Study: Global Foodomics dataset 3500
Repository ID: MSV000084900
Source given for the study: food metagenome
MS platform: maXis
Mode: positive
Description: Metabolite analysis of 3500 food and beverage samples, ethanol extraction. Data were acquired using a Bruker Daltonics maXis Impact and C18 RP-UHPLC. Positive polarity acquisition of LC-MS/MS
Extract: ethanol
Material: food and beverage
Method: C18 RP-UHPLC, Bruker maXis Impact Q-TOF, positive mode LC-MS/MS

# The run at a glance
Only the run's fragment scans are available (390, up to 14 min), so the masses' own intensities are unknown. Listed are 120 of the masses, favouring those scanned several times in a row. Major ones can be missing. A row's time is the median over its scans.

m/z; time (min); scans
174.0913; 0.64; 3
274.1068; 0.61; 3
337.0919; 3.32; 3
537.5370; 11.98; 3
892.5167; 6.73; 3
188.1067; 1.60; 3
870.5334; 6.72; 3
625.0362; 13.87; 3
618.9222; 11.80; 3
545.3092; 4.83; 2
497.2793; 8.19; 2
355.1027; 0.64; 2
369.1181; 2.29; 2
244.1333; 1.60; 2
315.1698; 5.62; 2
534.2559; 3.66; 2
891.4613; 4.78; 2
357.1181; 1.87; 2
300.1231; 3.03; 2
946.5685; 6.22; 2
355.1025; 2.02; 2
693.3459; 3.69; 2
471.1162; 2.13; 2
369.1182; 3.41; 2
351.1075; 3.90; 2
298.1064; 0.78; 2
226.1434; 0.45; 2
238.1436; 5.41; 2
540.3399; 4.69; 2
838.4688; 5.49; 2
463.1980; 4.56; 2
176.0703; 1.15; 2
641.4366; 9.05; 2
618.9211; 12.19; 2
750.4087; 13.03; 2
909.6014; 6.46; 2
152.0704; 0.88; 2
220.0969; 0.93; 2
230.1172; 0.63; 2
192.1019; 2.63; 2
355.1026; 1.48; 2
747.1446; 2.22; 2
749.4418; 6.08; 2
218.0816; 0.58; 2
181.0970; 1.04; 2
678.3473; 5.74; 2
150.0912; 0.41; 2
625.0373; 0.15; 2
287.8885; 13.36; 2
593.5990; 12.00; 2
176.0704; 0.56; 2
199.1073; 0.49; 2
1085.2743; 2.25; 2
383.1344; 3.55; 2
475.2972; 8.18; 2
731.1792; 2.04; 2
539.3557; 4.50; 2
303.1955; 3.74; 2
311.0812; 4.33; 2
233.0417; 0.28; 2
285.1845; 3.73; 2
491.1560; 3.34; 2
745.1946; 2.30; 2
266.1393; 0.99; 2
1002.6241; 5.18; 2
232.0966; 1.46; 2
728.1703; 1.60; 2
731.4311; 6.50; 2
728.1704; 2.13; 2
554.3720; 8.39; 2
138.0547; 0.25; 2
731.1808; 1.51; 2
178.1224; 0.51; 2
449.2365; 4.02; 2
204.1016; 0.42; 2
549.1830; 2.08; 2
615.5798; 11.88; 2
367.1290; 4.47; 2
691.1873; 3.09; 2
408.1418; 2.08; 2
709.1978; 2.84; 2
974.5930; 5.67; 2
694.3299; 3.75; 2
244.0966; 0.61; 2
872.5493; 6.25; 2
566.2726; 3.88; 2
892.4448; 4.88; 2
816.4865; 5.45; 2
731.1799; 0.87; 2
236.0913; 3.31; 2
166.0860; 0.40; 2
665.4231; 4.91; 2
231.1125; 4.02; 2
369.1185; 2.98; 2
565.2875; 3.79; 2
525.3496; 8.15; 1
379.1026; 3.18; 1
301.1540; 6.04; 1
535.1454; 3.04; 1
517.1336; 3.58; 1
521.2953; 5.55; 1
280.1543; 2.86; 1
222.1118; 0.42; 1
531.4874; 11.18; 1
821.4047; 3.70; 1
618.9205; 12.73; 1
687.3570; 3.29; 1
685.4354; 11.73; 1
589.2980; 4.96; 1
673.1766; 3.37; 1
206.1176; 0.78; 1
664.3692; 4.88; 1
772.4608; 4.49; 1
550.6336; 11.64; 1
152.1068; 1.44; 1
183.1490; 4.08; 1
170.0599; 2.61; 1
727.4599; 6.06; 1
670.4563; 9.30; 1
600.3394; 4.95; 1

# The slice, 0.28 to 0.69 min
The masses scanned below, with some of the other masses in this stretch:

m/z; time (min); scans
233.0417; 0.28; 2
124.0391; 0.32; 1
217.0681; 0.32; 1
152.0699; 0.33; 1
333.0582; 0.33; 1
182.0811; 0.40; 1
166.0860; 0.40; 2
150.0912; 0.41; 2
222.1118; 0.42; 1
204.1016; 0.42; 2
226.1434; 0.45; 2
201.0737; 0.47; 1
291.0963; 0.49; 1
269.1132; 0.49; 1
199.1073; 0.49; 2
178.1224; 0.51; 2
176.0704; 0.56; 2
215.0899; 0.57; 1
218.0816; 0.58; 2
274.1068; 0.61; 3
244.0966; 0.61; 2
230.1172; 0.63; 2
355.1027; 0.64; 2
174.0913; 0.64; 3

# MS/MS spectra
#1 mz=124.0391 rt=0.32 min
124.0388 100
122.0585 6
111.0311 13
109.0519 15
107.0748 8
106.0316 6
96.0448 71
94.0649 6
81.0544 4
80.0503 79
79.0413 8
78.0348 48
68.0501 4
Losses from the precursor: CO to 96.0448, CO2 to 80.0503, CH2O2 to 78.0348. Likely nicotinic acid, O=C(O)c1cccnc1 (C6H5NO2, [M+H]+). (p = 0.79). Likely class: Pyridines and derivatives. A better scan would help confirm this.
Chance of each structure for C6H5NO2 [M+H]+:
- nicotinic acid, O=C(O)c1cccnc1, p=0.79
- 1,4-dihydrofuro[3,4-b]pyrrol-6-one, O=C1OCc2cc[nH]c21, p=0.04
- other, p=0.17

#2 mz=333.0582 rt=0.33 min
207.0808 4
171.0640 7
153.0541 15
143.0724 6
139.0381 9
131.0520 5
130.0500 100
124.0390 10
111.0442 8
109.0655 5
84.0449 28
Small ions: 130.0500 C5H8NO3+, 111.0442 C6H7O2+, 84.0449 C4H6NO+. Tentative formulas, best first: C10H14N4O7P+ 0.11.

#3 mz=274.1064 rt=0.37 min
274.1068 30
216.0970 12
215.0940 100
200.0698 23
C15H16NO4+; most likely C15H15NO4 as [M+H]+. No structure assigned. (p = 0.75)

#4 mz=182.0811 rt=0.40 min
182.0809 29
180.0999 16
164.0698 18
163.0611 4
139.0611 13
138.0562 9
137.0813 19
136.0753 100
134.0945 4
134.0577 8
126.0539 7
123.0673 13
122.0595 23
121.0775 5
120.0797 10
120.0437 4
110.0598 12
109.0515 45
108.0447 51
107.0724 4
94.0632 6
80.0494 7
Assigned ions: 136.0753 C8H10NO+, 108.0447 C6H6NO+. C9H12NO3+; most likely C9H11NO3 as [M+H]+. No structure assigned. (p = 0.93)

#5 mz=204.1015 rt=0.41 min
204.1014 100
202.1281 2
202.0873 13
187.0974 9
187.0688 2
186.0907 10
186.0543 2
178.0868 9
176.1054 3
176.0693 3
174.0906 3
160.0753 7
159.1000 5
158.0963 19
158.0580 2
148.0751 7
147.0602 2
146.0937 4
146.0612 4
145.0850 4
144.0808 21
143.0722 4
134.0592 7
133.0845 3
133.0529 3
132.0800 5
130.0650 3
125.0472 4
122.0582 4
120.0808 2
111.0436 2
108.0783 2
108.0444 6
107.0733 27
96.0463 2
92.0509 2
Ion formula C12H14NO2+; adduct and structure open. (p = 0.99).
Chance of each structure for C12H13NO2 [M+H]+:
- Cc1ccc(Cc2ccc(CO)o2)cn1 (in silico), p=0.11
- other, p=0.89

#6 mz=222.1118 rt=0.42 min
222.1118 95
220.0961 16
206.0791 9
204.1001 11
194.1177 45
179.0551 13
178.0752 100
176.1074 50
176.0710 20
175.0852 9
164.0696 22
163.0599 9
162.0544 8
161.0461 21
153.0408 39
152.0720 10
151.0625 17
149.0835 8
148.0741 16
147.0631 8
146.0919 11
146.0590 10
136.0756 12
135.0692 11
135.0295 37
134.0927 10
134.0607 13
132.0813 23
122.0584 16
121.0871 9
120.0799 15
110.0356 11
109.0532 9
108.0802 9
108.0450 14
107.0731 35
Losses from the precursor: H2O to 204.1001, CO to 194.1177. Assigned product ions: 194.1177 C11H16NO2+, 176.1074 C11H14NO+. C12H16NO3+; most likely C12H15NO3 as [M+H]+. No structure assigned. (p = 0.84)

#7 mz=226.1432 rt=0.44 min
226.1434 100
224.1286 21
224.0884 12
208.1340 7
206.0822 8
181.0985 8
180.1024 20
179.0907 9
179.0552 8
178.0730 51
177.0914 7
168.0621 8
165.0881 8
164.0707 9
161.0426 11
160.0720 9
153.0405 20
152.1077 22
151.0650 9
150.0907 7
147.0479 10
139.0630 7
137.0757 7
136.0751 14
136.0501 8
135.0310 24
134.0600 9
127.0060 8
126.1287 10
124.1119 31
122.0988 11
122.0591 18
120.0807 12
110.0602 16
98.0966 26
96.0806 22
Ion formula C12H20NO3+; adduct and structure open. A better scan would help confirm this.

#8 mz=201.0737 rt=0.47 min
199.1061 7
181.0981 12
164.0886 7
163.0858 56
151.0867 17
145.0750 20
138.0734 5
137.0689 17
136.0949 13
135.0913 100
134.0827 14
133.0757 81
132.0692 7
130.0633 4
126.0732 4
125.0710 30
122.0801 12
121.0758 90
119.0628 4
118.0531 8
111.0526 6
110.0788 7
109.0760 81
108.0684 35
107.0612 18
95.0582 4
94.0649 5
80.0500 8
Small ions: 133.0757 C8H9N2+, 125.0710 C6H9N2O+, 121.0758 C7H9N2+, 109.0760 C6H9N2+, 80.0500 C5H6N+.

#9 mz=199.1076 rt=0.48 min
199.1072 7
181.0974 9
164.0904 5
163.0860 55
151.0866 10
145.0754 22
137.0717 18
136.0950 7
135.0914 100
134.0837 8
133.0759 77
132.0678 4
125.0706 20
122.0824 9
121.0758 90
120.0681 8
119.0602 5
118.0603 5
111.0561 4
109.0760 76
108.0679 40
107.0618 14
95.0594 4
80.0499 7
Fragments: 135.0914 C8H11N2+, 121.0758 C7H9N2+. C9H15N2O3+; most likely C9H14N2O3 as [M+H]+. No structure assigned. (p = 1.00). Likely class: Diazines.
Chance of each structure for C9H14N2O3 [M+H]+:
- 2-Methyl-3-(2',3',4'-trihydroxybutyl)pyrazine, Cc1nccnc1CC(O)C(O)CO, p=0.36
- 4-(6-methylpyrazin-2-yl)butane-1,2,3-triol, Cc1cncc(CC(O)C(O)CO)n1, p=0.17
- other, p=0.47

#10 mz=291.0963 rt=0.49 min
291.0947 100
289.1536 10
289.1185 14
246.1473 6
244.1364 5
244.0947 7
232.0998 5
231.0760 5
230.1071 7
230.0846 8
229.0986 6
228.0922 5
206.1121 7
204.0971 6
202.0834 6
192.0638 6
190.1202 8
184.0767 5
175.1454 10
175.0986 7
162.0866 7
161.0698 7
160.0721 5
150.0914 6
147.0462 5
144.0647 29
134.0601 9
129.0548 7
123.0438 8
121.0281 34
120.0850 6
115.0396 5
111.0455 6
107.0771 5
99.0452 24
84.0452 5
Losses from the precursor: C2H4O2 to 231.0760. Small ions: 150.0914 C9H12NO+, 144.0647 C6H10NO3+, 129.0548 C6H9O3+, 115.0396 C5H7O3+.

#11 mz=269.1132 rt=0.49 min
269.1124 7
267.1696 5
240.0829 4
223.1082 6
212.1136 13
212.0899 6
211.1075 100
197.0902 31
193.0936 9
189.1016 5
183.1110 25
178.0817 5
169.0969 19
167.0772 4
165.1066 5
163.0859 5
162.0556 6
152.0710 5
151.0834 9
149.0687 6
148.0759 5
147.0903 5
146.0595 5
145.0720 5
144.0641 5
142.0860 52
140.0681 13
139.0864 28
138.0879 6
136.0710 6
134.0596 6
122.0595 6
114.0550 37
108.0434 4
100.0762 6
Fragments: 211.1075 C10H15N2O3+, 142.0860 C7H12NO2+, 139.0864 C7H11N2O+, 114.0550 C5H8NO2+. Tentative composition C12H17N2O5+. (p = 0.69)

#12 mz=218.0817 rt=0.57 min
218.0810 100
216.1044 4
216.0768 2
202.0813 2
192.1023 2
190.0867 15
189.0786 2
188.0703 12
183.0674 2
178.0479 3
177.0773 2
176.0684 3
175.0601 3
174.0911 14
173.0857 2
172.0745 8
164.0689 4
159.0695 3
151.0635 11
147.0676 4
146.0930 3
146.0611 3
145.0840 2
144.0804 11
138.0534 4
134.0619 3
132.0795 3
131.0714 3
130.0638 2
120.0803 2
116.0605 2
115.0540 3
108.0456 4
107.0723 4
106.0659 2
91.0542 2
Losses from the precursor: CO to 190.0867, CH2O to 188.0703, CO2 to 174.0911, C2H2O3 to 144.0804. Fragments: 190.0867 C11H12NO2+, 188.0703 C11H10NO2+, 174.0911 C11H12NO+, 172.0745 C11H10NO+, 144.0804 C10H10N+, 115.0540 C9H7+. C12H12NO3+; most likely C12H11NO3 as [M+H]+. No structure assigned. (p = 0.80)

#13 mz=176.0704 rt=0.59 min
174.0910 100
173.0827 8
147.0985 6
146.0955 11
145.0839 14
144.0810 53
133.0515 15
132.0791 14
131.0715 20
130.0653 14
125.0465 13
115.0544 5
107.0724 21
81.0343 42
Losses from the precursor: CH2O2 to 130.0653. Fragment formulas: 130.0653 C9H8N+, 81.0343 C5H5O+. Tentative composition C10H10NO2+.

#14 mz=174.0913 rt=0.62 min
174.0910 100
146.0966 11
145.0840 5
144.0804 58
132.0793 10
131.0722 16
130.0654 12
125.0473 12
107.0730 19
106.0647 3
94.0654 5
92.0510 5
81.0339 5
Fragments: 146.0966 C10H12N+, 144.0804 C10H10N+, 130.0654 C9H8N+, 106.0647 C7H8N+, 94.0654 C6H8N+, 81.0339 C5H5O+. Ion formula C11H12NO+; adduct and structure open. (p = 0.99)

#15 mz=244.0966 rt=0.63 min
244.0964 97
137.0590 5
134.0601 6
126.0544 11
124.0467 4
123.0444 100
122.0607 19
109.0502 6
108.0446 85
Fragments: 123.0444 C7H7O2+, 108.0446 C6H6NO+. C14H14NO3+; most likely C14H13NO3 as [M+H]+. No structure assigned. (p = 0.82)

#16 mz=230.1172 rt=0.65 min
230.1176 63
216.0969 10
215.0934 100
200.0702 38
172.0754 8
Fragments: 200.0702 C12H10NO2+, 172.0754 C11H10NO+. C14H16NO2+; most likely C14H15NO2 as [M+H]+. No structure assigned. (p = 0.98)

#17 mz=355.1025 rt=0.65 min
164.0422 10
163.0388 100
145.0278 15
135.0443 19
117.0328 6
Characteristic ions: 163.0388 caffeoyl acylium. C16H18O9, seen as [M+H]+. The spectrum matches Chlorogenic Acid, O=C(C=Cc1ccc(O)c(O)c1)OC1CC(O)(C(=O)O)CC(O)C1O (MSI level 2). The spectrum does not separate it from Cryptochlorogenic acid (O=C(C=Cc1ccc(O)c(O)c1)OC1C(O)CC(O)(C(=O)O)CC1O). Compound class: Organooxygen compounds.

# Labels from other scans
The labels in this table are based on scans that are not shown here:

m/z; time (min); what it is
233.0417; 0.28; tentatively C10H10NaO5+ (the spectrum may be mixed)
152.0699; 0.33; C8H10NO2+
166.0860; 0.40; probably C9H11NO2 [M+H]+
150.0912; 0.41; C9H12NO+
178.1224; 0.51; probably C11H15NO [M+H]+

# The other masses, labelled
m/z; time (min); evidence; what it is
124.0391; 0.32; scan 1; likely nicotinic acid, C6H5NO2 [M+H]+
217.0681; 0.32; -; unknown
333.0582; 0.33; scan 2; unknown
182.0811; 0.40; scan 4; probably C9H11NO3 [M+H]+
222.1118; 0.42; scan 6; probably C12H15NO3 [M+H]+
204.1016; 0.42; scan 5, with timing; probably [M+H-H2O]+ of the molecule that gives 222.1118 (C12H15NO3)
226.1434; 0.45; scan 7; probably C12H20NO3+
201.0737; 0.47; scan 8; unknown
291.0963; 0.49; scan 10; unknown
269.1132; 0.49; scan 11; tentatively C12H17N2O5+
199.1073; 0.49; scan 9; probably C9H14N2O3 [M+H]+
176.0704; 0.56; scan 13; tentatively C10H10NO2+
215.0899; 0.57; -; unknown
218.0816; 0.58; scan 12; probably C12H11NO3 [M+H]+
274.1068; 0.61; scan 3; probably C15H15NO4 [M+H]+
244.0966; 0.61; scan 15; probably C14H13NO3 [M+H]+
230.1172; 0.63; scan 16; probably C14H15NO2 [M+H]+
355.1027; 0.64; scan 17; putatively Chlorogenic Acid or an isomer, C16H18O9 [M+H]+
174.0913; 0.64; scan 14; C11H12NO+

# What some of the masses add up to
- At 0.42 min, 2 masses probably come from one molecule, C12H15NO3: 222.1118 [M+H]+ and 204.1016 [M+H-H2O]+.